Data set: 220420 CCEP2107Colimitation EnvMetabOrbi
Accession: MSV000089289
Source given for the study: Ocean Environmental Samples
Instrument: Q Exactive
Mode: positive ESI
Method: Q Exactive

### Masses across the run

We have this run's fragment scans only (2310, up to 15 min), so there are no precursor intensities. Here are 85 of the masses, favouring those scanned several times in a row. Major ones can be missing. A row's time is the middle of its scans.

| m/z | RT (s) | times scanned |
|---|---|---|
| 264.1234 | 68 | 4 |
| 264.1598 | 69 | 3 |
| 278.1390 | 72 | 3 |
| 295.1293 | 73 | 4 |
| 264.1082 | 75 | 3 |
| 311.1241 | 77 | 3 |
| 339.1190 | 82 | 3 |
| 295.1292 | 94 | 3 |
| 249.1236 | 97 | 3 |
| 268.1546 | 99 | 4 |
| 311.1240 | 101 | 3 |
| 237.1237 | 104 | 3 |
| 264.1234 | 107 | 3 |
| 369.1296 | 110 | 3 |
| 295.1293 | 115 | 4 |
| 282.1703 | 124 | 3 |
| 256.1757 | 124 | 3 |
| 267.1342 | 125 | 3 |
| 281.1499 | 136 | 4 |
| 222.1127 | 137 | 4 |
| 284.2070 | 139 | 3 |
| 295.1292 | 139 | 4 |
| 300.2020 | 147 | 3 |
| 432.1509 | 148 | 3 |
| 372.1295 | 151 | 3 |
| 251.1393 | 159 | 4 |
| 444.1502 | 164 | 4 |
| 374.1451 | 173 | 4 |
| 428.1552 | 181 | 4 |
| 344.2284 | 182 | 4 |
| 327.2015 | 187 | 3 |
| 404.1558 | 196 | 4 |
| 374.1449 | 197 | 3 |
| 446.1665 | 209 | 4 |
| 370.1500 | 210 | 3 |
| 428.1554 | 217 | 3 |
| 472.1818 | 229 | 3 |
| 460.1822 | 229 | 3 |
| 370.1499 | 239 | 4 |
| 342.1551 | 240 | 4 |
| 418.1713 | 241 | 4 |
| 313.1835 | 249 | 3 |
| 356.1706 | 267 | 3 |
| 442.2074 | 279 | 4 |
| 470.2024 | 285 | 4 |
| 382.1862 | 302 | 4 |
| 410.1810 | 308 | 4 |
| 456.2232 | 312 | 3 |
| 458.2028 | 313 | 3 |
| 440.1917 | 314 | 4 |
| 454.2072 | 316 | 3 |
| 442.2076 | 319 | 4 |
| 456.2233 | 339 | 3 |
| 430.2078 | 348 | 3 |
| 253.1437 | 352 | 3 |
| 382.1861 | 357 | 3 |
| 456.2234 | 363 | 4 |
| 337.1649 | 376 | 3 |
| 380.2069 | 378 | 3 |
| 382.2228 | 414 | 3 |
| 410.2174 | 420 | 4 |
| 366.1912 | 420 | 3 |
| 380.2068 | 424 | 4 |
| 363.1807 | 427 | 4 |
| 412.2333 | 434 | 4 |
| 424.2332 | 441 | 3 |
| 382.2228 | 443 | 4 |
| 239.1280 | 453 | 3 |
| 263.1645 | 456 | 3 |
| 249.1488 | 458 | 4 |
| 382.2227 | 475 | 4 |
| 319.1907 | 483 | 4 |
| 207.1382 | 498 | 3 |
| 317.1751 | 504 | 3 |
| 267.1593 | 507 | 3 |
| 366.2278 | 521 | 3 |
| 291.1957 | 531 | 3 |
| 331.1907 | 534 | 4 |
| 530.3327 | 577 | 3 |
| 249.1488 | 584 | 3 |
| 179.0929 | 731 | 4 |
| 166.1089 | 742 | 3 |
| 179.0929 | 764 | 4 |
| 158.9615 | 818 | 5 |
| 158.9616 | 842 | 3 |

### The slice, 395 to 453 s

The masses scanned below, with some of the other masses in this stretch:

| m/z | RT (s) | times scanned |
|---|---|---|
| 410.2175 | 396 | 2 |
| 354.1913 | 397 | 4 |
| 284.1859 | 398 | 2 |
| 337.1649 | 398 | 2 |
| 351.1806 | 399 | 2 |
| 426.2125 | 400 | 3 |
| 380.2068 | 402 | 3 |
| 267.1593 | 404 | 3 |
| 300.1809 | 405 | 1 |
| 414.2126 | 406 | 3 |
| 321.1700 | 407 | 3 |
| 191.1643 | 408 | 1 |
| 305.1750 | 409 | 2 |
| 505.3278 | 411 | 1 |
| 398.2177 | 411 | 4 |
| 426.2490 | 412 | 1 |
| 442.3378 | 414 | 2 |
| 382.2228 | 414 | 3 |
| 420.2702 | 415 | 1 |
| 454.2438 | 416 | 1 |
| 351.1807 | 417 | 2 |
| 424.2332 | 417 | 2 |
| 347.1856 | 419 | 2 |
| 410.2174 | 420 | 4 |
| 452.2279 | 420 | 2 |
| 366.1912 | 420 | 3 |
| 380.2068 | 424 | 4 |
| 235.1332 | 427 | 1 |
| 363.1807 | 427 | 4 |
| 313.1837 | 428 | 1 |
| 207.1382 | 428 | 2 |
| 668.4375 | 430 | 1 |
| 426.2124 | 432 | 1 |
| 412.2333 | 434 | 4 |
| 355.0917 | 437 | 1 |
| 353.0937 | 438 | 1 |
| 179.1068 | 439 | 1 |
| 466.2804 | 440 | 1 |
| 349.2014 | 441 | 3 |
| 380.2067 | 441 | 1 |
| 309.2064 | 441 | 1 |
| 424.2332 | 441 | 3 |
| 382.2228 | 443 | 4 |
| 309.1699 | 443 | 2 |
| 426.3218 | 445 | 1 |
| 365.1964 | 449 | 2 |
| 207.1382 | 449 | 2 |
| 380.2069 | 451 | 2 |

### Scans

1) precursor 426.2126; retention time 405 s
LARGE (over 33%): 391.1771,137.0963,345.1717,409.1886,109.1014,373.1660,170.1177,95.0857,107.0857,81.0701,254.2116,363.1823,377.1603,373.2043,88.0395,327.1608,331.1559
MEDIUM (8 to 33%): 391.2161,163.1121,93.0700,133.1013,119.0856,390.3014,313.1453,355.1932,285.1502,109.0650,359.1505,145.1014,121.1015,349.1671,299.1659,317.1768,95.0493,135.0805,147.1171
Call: Ion formula C21H32NO8+; adduct and structure open. (p = 1.00).
Peak formulas, by exact mass:
  81.0701: C6H9+
  93.0700: C7H9+
  95.0493: C6H7O+
  95.0857: C7H11+
  107.0857: C8H11+
  109.0650: C7H9O+
  109.1014: C8H13+
  119.0856: C9H11+
  137.0963: C9H13O+
  147.1171: C11H15+
  163.1121: C11H15O+
  170.1177: C9H16NO2+
  254.2116: C15H28NO2+ loss of C6H4O6
  359.1505: C20H23O6+
  373.1660: C21H25O6+ loss of 2 H2O + NH3
  377.1603: C20H25O7+
  391.1771: C21H27O7+ loss of H2O + NH3

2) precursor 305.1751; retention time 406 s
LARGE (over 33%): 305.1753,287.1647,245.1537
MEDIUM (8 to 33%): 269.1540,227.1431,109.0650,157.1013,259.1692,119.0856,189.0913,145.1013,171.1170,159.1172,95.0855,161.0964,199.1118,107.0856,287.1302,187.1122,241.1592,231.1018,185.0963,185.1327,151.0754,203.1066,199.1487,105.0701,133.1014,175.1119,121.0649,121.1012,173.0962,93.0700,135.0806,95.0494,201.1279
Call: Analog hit: parthenolide | C=C1C(=O)OC2C1CCC(C)=CCCC1(C)OC21 | [M+H]+ | delta +56.0262 | +C3H4O. That gives C18H24O4 ([M+H]+). The link is tentative.
Peak formulas, by exact mass:
  93.0700: C7H9+
  95.0855: C7H11+
  105.0701: C8H9+
  107.0856: C8H11+ loss of C10H14O4
  109.0650: C7H9O+ loss of C11H16O3
  119.0856: C9H11+ loss of C9H14O4
  121.0649: C8H9O+ loss of C10H16O3
  151.0754: C9H11O2+ loss of C9H14O2
  157.1013: C12H13+ loss of C6H12O4
  159.1172: C12H15+ loss of C6H10O4
  161.0964: C11H13O+ loss of C7H12O3
  171.1170: C13H15+ loss of C5H10O4
  173.0962: C12H13O+ loss of C6H12O3
  175.1119: C12H15O+ loss of C6H10O3
  185.0963: C13H13O+ loss of C5H12O3
  185.1327: C14H17+ loss of C4H8O4
  187.1122: C13H15O+ loss of C5H10O3
  189.0913: C12H13O2+ loss of C6H12O2
  199.1118: C14H15O+ loss of C4H10O3
  201.1279: C14H17O+ loss of C4H8O3
  203.1066: C13H15O2+ loss of C5H10O2
  227.1431: C16H19O+ loss of C2H6O3
  231.1018: C14H15O3+ loss of C4H10O
  241.1592: C17H21O+ loss of CH2O2 + H2O
  245.1537: C16H21O2+ loss of C2H4O2
  259.1692: C17H23O2+ loss of CH2O2
  269.1540: C18H21O2+ loss of 2 H2O
  287.1647: C18H23O3+ loss of H2O
  305.1753: C18H25O4+ (precursor)

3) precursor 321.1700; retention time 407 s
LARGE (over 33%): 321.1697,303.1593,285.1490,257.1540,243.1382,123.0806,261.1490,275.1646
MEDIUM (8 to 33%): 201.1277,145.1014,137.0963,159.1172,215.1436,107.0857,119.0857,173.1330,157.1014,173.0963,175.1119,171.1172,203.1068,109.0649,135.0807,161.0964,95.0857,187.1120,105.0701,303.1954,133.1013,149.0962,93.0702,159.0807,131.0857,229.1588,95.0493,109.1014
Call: Ion formula C18H25O5+; adduct and structure open. (p = 1.00).
Peak formulas, by exact mass:
  93.0702: C7H9+
  95.0493: C6H7O+
  95.0857: C7H11+
  105.0701: C8H9+
  107.0857: C8H11+
  109.0649: C7H9O+
  109.1014: C8H13+
  119.0857: C9H11+
  123.0806: C8H11O+ loss of C10H14O4
  131.0857: C10H11+ loss of C8H14O5
  137.0963: C9H13O+ loss of C9H12O4
  149.0962: C10H13O+ loss of C8H12O4
  157.1014: C12H13+ loss of C6H12O5
  159.0807: C11H11O+ loss of C7H14O4
  159.1172: C12H15+ loss of C6H10O5
  161.0964: C11H13O+ loss of C7H12O4
  171.1172: C13H15+ loss of C5H10O5
  173.0963: C12H13O+ loss of C6H12O4
  173.1330: C13H17+ loss of C5H8O5
  175.1119: C12H15O+ loss of C6H10O4
  187.1120: C13H15O+ loss of C5H10O4
  201.1277: C14H17O+ loss of C4H8O4
  203.1068: C13H15O2+ loss of C5H10O3
  215.1436: C15H19O+ loss of C3H6O4
  229.1588: C16H21O+ loss of C2H4O4
  243.1382: C16H19O2+ loss of C2H6O3
  257.1540: C17H21O2+ loss of CH2O2 + H2O
  261.1490: C16H21O3+ loss of C2H4O2
  275.1646: C17H23O3+ loss of CH2O2
  285.1490: C18H21O3+ loss of 2 H2O
  303.1593: C18H23O4+ loss of H2O
  321.1697: C18H25O5+ (precursor)

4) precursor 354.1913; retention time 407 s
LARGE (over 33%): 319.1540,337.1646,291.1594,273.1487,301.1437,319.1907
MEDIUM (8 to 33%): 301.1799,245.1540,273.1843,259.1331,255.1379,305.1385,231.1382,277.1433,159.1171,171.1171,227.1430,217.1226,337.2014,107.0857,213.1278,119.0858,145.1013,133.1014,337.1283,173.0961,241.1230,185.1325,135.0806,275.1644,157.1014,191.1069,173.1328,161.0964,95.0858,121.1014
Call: Ion C18H28NO6+, likely [M+NH4]+ of C18H24O6; structure open. (p = 0.97).
Peak formulas, by exact mass:
  95.0858: C7H11+
  107.0857: C8H11+
  119.0858: C9H11+
  157.1014: C12H13+ loss of C6H15NO6
  159.1171: C12H15+ loss of C6H13NO6
  161.0964: C11H13O+ loss of C7H15NO5
  171.1171: C13H15+ loss of C5H13NO6
  173.0961: C12H13O+ loss of C6H15NO5
  173.1328: C13H17+ loss of C5H11NO6
  185.1325: C14H17+ loss of C4H11NO6
  191.1069: C12H15O2+ loss of C6H13NO4
  213.1278: C15H17O+
  217.1226: C14H17O2+ loss of C4H11NO4
  227.1430: C16H19O+
  231.1382: C15H19O2+ loss of C3H9NO4
  241.1230: C16H17O2+
  245.1540: C16H21O2+ loss of C2H7NO4
  255.1379: C17H19O2+
  259.1331: C16H19O3+
  273.1487: C17H21O3+
  275.1644: C17H23O3+ loss of CH5NO3
  277.1433: C16H21O4+ loss of C2H7NO2
  291.1594: C17H23O4+ loss of CH5NO2
  301.1437: C18H21O4+ loss of 2 H2O + NH3
  305.1385: C17H21O5+
  319.1540: C18H23O5+ loss of H2O + NH3
  337.1646: C18H25O6+ loss of NH3

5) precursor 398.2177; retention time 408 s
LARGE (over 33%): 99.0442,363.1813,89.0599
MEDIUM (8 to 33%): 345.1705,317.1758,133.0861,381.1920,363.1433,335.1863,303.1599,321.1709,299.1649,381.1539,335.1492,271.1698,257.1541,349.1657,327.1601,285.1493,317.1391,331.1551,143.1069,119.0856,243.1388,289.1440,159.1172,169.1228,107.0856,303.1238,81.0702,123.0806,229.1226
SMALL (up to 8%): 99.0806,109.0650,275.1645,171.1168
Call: Ion C20H32NO7+, likely [M+NH4]+ of C20H28O7; structure open. (p = 0.98).
Peak formulas, by exact mass:
  81.0702: C6H9+
  89.0599: C4H9O2+
  99.0442: C5H7O2+
  99.0806: C6H11O+
  107.0856: C8H11+
  109.0650: C7H9O+
  119.0856: C9H11+
  123.0806: C8H11O+
  143.1069: C8H15O2+
  159.1172: C12H15+
  169.1228: C10H17O2+
  171.1168: C13H15+
  257.1541: C17H21O2+
  271.1698: C18H23O2+
  275.1645: C17H23O3+ loss of C3H9NO4
  285.1493: C18H21O3+
  289.1440: C17H21O4+
  299.1649: C19H23O3+
  303.1238: C17H19O5+
  303.1599: C18H23O4+
  317.1391: C18H21O5+
  317.1758: C19H25O4+
  321.1709: C18H25O5+ loss of C2H7NO2
  327.1601: C20H23O4+
  331.1551: C19H23O5+
  335.1492: C18H23O6+
  335.1863: C19H27O5+ loss of CH5NO2
  345.1705: C20H25O5+ loss of 2 H2O + NH3
  349.1657: C19H25O6+
  363.1813: C20H27O6+ loss of H2O + NH3
  381.1920: C20H29O7+ loss of NH3

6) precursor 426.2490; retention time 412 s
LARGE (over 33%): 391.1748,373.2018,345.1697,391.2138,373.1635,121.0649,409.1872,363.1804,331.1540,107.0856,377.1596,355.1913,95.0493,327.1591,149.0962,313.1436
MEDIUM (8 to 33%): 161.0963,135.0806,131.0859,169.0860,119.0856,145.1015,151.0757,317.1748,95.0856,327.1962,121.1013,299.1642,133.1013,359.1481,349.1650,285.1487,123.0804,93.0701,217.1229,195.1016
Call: Ion C22H36NO7+, likely [M+NH4]+ of C22H32O7; structure open. (p = 0.90).
Peak formulas, by exact mass:
  93.0701: C7H9+
  95.0493: C6H7O+
  95.0856: C7H11+
  107.0856: C8H11+
  119.0856: C9H11+
  121.0649: C8H9O+
  123.0804: C8H11O+
  131.0859: C10H11+
  149.0962: C10H13O+
  151.0757: C9H11O2+
  161.0963: C11H13O+
  169.0860: C9H13O3+
  195.1016: C11H15O3+
  217.1229: C14H17O2+
  299.1642: C19H23O3+
  313.1436: C19H21O4+
  317.1748: C19H25O4+
  327.1591: C20H23O4+
  327.1962: C21H27O3+
  331.1540: C19H23O5+
  345.1697: C20H25O5+
  349.1650: C19H25O6+
  355.1913: C22H27O4+
  363.1804: C20H27O6+
  373.2018: C22H29O5+ loss of 2 H2O + NH3

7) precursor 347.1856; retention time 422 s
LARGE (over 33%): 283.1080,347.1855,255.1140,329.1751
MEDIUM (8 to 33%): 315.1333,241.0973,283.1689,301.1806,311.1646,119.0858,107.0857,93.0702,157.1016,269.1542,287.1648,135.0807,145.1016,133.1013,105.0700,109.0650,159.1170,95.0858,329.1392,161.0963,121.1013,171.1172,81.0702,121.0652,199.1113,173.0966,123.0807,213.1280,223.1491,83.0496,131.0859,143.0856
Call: Ion formula C20H27O5+; adduct and structure open. (p = 0.97).
Peak formulas, by exact mass:
  81.0702: C6H9+
  83.0496: C5H7O+
  93.0702: C7H9+
  95.0858: C7H11+
  105.0700: C8H9+
  107.0857: C8H11+
  109.0650: C7H9O+
  119.0858: C9H11+
  121.0652: C8H9O+
  123.0807: C8H11O+
  131.0859: C10H11+
  143.0856: C11H11+
  157.1016: C12H13+ loss of C8H14O5
  159.1170: C12H15+ loss of C8H12O5
  161.0963: C11H13O+ loss of C9H14O4
  171.1172: C13H15+ loss of C7H12O5
  173.0966: C12H13O+ loss of C8H14O4
  199.1113: C14H15O+ loss of C6H12O4
  213.1280: C15H17O+ loss of C5H10O4
  223.1491: C17H19+ loss of C3H8O5
  269.1542: C18H21O2+ loss of C2H6O3
  283.1689: C19H23O2+ loss of CH2O2 + H2O
  287.1648: C18H23O3+ loss of C2H4O2
  301.1806: C19H25O3+ loss of CH2O2
  311.1646: C20H23O3+ loss of 2 H2O
  329.1751: C20H25O4+ loss of H2O
  347.1855: C20H27O5+ (precursor)

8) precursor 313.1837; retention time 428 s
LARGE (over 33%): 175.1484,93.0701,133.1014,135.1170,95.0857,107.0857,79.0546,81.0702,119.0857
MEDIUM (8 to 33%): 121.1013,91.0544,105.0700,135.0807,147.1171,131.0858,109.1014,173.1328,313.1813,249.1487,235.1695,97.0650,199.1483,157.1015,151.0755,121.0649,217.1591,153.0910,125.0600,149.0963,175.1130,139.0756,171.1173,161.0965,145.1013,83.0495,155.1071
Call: Ion C17H29O3S+, likely [M+H]+ of C17H28O3S; structure open. (p = 0.75).
Peak formulas, by exact mass:
  79.0546: C6H7+
  81.0702: C6H9+
  83.0495: C5H7O+
  91.0544: C7H7+
  93.0701: C7H9+
  95.0857: C7H11+
  97.0650: C6H9O+
  105.0700: C8H9+
  107.0857: C8H11+
  109.1014: C8H13+
  119.0857: C9H11+ loss of C8H18O3S
  121.0649: C8H9O+ loss of C9H20O2S
  125.0600: C7H9O2+ loss of C10H20OS
  131.0858: C10H11+
  135.1170: C10H15+ loss of C7H14O3S
  139.0756: C8H11O2+ loss of C9H18OS
  147.1171: C11H15+ loss of C6H14O3S
  149.0963: C10H13O+ loss of C7H16O2S
  151.0755: C9H11O2+ loss of C8H18OS
  153.0910: C9H13O2+ loss of C8H16OS
  155.1071: C9H15O2+ loss of C8H14OS
  157.1015: C12H13+
  161.0965: C11H13O+
  171.1173: C13H15+
  173.1328: C13H17+
  175.1130: C12H15O+
  175.1484: C13H19+ loss of C4H10O3S
  199.1483: C15H19+
  217.1591: C15H21O+
  235.1695: C15H23O2+ loss of C2H6OS
  249.1487: C15H21O3+
  313.1813: C17H29O3S+ (precursor)

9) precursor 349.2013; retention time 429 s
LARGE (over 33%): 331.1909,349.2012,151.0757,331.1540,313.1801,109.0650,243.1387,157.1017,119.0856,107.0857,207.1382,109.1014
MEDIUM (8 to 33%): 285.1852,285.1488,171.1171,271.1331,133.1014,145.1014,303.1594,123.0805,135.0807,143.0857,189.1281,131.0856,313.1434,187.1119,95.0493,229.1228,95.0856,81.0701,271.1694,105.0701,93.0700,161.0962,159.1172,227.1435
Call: Ion C20H29O5+, likely [M+H]+ of C20H28O5; structure open. (p = 0.87).
Peak formulas, by exact mass:
  81.0701: C6H9+
  93.0700: C7H9+
  95.0493: C6H7O+
  95.0856: C7H11+
  105.0701: C8H9+
  107.0857: C8H11+
  109.0650: C7H9O+
  109.1014: C8H13+
  119.0856: C9H11+
  123.0805: C8H11O+
  131.0856: C10H11+
  143.0857: C11H11+
  151.0757: C9H11O2+ loss of C11H18O3
  157.1017: C12H13+ loss of C8H16O5
  159.1172: C12H15+ loss of C8H14O5
  161.0962: C11H13O+ loss of C9H16O4
  171.1171: C13H15+ loss of C7H14O5
  187.1119: C13H15O+ loss of C7H14O4
  189.1281: C13H17O+ loss of C7H12O4
  207.1382: C13H19O2+ loss of C7H10O3
  227.1435: C16H19O+ loss of C4H10O4
  229.1228: C15H17O2+ loss of C5H12O3
  243.1387: C16H19O2+ loss of C4H10O3
  271.1331: C17H19O3+
  271.1694: C18H23O2+ loss of C2H6O3
  285.1488: C18H21O3+
  285.1852: C19H25O2+ loss of CH2O2 + H2O
  303.1594: C18H23O4+ loss of C2H6O
  313.1801: C20H25O3+ loss of 2 H2O
  331.1909: C20H27O4+ loss of H2O
  349.2012: C20H29O5+ (precursor)

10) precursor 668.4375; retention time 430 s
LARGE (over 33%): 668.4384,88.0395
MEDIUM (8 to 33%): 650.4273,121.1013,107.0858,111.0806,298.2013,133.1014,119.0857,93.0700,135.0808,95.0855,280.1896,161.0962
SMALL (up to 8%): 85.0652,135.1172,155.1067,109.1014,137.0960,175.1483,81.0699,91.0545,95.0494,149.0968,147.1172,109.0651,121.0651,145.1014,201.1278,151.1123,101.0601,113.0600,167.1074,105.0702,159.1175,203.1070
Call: Ion formula C36H62NO10+; adduct and structure open. (p = 0.99).
Peak formulas, by exact mass:
  81.0699: C6H9+
  85.0652: C5H9O+
  88.0395: C3H6NO2+
  91.0545: C7H7+
  93.0700: C7H9+
  95.0494: C6H7O+
  95.0855: C7H11+
  101.0601: C5H9O2+
  105.0702: C8H9+
  107.0858: C8H11+
  109.0651: C7H9O+
  109.1014: C8H13+
  111.0806: C7H11O+
  113.0600: C6H9O2+
  119.0857: C9H11+
  121.0651: C8H9O+
  135.1172: C10H15+
  137.0960: C9H13O+
  147.1172: C11H15+
  149.0968: C10H13O+
  151.1123: C10H15O+
  155.1067: C9H15O2+
  159.1175: C12H15+
  161.0962: C11H13O+
  167.1074: C10H15O2+
  175.1483: C13H19+
  201.1278: C14H17O+
  203.1070: C13H15O2+
  298.2013: C16H28NO4+
  650.4273: C36H60NO9+ loss of H2O
  668.4384: C36H62NO10+ (precursor)

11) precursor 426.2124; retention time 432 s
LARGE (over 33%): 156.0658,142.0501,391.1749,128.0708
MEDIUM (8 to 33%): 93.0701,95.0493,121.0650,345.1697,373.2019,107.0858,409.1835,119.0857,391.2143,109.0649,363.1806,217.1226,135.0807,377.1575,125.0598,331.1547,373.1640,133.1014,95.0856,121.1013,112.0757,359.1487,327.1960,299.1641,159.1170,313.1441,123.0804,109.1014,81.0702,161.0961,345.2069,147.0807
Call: Ion formula C21H32NO8+; adduct and structure open. (p = 0.95).
Peak formulas, by exact mass:
  81.0702: C6H9+
  93.0701: C7H9+
  95.0493: C6H7O+
  95.0856: C7H11+
  107.0858: C8H11+
  109.0649: C7H9O+
  109.1014: C8H13+
  119.0857: C9H11+
  121.0650: C8H9O+
  123.0804: C8H11O+
  125.0598: C7H9O2+
  147.0807: C10H11O+
  156.0658: C7H10NO3+
  159.1170: C12H15+
  161.0961: C11H13O+
  217.1226: C14H17O2+
  299.1641: C19H23O3+
  313.1441: C19H21O4+
  331.1547: C19H23O5+
  345.1697: C20H25O5+
  359.1487: C20H23O6+
  363.1806: C20H27O6+ loss of CH5NO2
  373.1640: C21H25O6+ loss of 2 H2O + NH3
  391.1749: C21H27O7+ loss of H2O + NH3

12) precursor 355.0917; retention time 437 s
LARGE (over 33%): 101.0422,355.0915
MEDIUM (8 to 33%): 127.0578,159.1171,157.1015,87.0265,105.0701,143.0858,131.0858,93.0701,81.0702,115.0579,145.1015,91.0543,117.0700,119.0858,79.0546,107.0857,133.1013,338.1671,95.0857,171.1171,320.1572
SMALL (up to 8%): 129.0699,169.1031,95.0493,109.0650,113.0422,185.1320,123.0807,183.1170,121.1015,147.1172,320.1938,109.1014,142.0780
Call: Small ions: 157.1015 C12H13+, 147.1172 C11H15+, 143.0858 C11H11+, 131.0858 C10H11+, 129.0699 C10H9+, 123.0807 C8H11O+, 119.0858 C9H11+, 117.0700 C9H9+, 109.0650 C7H9O+, 107.0857 C8H11+, 105.0701 C8H9+, 95.0857 C7H11+, 95.0493 C6H7O+, 93.0701 C7H9+, 91.0543 C7H7+, 81.0702 C6H9+, 79.0546 C6H7+. Ranked ion formulas (unconfirmed): C21H20ClOS+ 0.16.

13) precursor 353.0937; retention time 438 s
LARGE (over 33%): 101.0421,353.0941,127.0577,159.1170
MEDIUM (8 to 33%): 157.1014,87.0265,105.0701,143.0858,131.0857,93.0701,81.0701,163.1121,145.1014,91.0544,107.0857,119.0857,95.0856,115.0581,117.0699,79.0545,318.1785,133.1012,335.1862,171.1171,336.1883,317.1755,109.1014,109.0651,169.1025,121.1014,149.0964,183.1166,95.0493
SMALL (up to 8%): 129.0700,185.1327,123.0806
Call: Small ions: 171.1171 C13H15+, 157.1014 C12H13+, 149.0964 C10H13O+, 143.0858 C11H11+, 131.0857 C10H11+, 129.0700 C10H9+, 123.0806 C8H11O+, 119.0857 C9H11+, 117.0699 C9H9+, 109.1014 C8H13+, 109.0651 C7H9O+, 107.0857 C8H11+, 105.0701 C8H9+, 95.0856 C7H11+, 95.0493 C6H7O+, 93.0701 C7H9+, 91.0544 C7H7+, 81.0701 C6H9+, 79.0545 C6H7+.

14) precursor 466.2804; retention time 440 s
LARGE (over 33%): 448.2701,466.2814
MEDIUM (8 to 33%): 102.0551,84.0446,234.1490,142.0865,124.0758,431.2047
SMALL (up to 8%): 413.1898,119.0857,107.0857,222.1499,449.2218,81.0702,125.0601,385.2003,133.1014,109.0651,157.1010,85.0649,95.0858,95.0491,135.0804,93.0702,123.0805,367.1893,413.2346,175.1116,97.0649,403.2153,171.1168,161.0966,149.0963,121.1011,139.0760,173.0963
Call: Ion formula C25H40NO7+; adduct and structure open. (p = 1.00).
Peak formulas, by exact mass:
  81.0702: C6H9+
  84.0446: C4H6NO+
  85.0649: C5H9O+
  93.0702: C7H9+
  95.0491: C6H7O+
  95.0858: C7H11+
  102.0551: C4H8NO2+
  107.0857: C8H11+
  109.0651: C7H9O+
  119.0857: C9H11+
  123.0805: C8H11O+
  124.0758: C7H10NO+
  125.0601: C7H9O2+
  142.0865: C7H12NO2+
  157.1010: C12H13+
  222.1499: C13H20NO2+
  234.1490: C14H20NO2+
  385.2003: C23H29O5+
  448.2701: C25H38NO6+ loss of H2O
  466.2814: C25H40NO7+ (precursor)

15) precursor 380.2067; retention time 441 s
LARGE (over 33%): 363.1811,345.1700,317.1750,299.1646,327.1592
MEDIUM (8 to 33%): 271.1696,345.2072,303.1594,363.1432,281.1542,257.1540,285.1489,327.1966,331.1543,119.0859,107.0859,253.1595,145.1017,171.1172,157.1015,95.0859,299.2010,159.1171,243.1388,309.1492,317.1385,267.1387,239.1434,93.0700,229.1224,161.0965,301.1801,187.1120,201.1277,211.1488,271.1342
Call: Ion C20H30NO6+, likely [M+NH4]+ of C20H26O6; structure open. (p = 0.98).
Peak formulas, by exact mass:
  93.0700: C7H9+
  95.0859: C7H11+
  107.0859: C8H11+
  119.0859: C9H11+
  157.1015: C12H13+
  159.1171: C12H15+
  161.0965: C11H13O+
  171.1172: C13H15+
  187.1120: C13H15O+ loss of C7H15NO5
  201.1277: C14H17O+ loss of C6H13NO5
  211.1488: C16H19+ loss of C4H11NO6
  229.1224: C15H17O2+ loss of C5H13NO4
  239.1434: C17H19O+
  243.1388: C16H19O2+ loss of C4H11NO4
  253.1595: C18H21O+
  257.1540: C17H21O2+ loss of C3H9NO4
  267.1387: C18H19O2+
  271.1342: C17H19O3+
  271.1696: C18H23O2+ loss of C2H7NO4
  281.1542: C19H21O2+
  285.1489: C18H21O3+
  299.1646: C19H23O3+
  301.1801: C19H25O3+ loss of CH5NO3
  303.1594: C18H23O4+ loss of C2H7NO2
  309.1492: C20H21O3+
  317.1385: C18H21O5+
  317.1750: C19H25O4+ loss of CH5NO2
  327.1592: C20H23O4+ loss of 2 H2O + NH3
  331.1543: C19H23O5+
  345.1700: C20H25O5+ loss of H2O + NH3
  363.1811: C20H27O6+ loss of NH3

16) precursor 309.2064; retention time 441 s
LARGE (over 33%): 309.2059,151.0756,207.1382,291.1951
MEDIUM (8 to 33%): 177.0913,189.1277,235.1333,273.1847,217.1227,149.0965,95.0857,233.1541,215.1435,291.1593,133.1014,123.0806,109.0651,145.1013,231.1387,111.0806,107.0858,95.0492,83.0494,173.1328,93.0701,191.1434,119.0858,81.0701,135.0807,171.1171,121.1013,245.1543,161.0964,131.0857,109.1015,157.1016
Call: Ion formula C18H29O4+; adduct and structure open. A better scan would help confirm this. (p = 0.95).
Peak formulas, by exact mass:
  81.0701: C6H9+
  83.0494: C5H7O+
  93.0701: C7H9+
  95.0492: C6H7O+
  95.0857: C7H11+
  107.0858: C8H11+
  109.0651: C7H9O+
  109.1015: C8H13+
  111.0806: C7H11O+ loss of C11H18O3
  119.0858: C9H11+ loss of C9H18O4
  123.0806: C8H11O+ loss of C10H18O3
  131.0857: C10H11+ loss of C8H18O4
  149.0965: C10H13O+ loss of C8H16O3
  151.0756: C9H11O2+ loss of C9H18O2
  157.1016: C12H13+
  161.0964: C11H13O+ loss of C7H16O3
  173.1328: C13H17+ loss of C5H12O4
  177.0913: C11H13O2+ loss of C7H16O2
  189.1277: C13H17O+ loss of C5H12O3
  191.1434: C13H19O+ loss of C5H10O3
  207.1382: C13H19O2+ loss of C5H10O2
  215.1435: C15H19O+
  231.1387: C15H19O2+
  233.1541: C15H21O2+ loss of C3H8O2
  235.1333: C14H19O3+ loss of C4H10O
  245.1543: C16H21O2+
  273.1847: C18H25O2+ loss of 2 H2O
  291.1951: C18H27O3+ loss of H2O
  309.2059: C18H29O4+ (precursor)

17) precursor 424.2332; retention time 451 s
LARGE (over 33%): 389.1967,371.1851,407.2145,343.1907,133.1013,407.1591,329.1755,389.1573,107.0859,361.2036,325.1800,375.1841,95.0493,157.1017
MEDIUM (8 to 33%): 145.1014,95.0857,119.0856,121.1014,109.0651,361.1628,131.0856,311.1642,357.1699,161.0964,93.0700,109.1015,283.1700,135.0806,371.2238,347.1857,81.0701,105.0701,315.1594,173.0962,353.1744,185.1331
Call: Ion C22H34NO7+, likely [M+NH4]+ of C22H30O7; structure open. (p = 0.97).
Peak formulas, by exact mass:
  81.0701: C6H9+
  93.0700: C7H9+
  95.0493: C6H7O+
  95.0857: C7H11+
  105.0701: C8H9+
  107.0859: C8H11+
  109.0651: C7H9O+
  109.1015: C8H13+
  119.0856: C9H11+
  131.0856: C10H11+
  157.1017: C12H13+
  161.0964: C11H13O+
  173.0962: C12H13O+
  185.1331: C14H17+
  283.1700: C19H23O2+
  311.1642: C20H23O3+
  315.1594: C19H23O4+
  325.1800: C21H25O3+
  329.1755: C20H25O4+
  343.1907: C21H27O4+
  347.1857: C20H27O5+ loss of C2H7NO2
  353.1744: C22H25O4+
  357.1699: C21H25O5+
  371.1851: C22H27O5+ loss of 2 H2O + NH3
  389.1967: C22H29O6+ loss of H2O + NH3

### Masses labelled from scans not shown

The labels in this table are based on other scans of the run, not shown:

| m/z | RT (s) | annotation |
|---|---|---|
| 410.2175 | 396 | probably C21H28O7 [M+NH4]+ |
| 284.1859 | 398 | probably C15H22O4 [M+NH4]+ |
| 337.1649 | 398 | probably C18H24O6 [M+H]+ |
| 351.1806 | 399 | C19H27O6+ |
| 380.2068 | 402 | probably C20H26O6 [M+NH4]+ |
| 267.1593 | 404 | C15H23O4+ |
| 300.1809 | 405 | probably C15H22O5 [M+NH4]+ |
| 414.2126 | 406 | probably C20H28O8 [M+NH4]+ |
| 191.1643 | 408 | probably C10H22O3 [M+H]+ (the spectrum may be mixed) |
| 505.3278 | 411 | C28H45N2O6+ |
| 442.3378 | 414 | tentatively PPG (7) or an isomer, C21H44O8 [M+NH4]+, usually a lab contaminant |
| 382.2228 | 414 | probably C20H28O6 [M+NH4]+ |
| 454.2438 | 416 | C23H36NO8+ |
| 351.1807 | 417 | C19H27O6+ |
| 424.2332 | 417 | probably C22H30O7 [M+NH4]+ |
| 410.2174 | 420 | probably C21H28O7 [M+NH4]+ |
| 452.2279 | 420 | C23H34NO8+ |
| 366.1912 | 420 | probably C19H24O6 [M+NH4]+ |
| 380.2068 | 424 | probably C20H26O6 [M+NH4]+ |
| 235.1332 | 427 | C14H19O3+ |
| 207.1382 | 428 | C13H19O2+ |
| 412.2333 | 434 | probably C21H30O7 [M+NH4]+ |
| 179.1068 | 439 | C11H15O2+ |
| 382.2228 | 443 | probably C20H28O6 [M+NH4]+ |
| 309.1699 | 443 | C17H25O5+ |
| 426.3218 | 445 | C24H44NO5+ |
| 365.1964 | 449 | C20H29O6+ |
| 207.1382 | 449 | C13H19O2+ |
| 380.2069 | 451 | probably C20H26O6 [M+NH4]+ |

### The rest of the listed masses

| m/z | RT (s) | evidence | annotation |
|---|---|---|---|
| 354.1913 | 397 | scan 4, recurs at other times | probably C18H24O6 [M+NH4]+ (perhaps background, or a peak's tail) |
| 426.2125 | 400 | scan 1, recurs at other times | C21H32NO8+ (perhaps background, or a peak's tail) |
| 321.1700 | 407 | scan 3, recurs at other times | C18H25O5+ (perhaps background, or a peak's tail) |
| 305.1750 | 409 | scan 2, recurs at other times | probably C18H24O4 [M+H]+ (perhaps background, or a peak's tail) |
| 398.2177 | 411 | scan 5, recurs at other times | probably C20H28O7 [M+NH4]+ (perhaps background, or a peak's tail) |
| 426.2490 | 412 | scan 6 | probably C22H32O7 [M+NH4]+ |
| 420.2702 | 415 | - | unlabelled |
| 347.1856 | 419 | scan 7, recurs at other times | C20H27O5+ (perhaps background, or a peak's tail) |
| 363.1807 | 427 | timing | probably [M+H]+ of the molecule that gives 380.2068 (C20H26O6) |
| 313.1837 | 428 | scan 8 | probably C17H28O3S [M+H]+ |
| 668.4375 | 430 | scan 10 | C36H62NO10+ |
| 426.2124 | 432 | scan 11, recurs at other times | C21H32NO8+ (perhaps background, or a peak's tail) |
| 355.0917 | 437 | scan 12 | unlabelled |
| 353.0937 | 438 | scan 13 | unlabelled |
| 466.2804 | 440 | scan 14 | C25H40NO7+ |
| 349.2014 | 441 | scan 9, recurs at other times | probably C20H28O5 [M+H]+ (perhaps background, or a peak's tail) |
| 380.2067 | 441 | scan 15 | probably C20H26O6 [M+NH4]+ |
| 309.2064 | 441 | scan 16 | probably C18H29O4+ |
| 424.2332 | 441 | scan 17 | probably C22H30O7 [M+NH4]+ |

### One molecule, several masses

- At 424 s, 2 masses probably come from one molecule, C20H26O6: 380.2068 [M+NH4]+ and 363.1807 [M+H]+.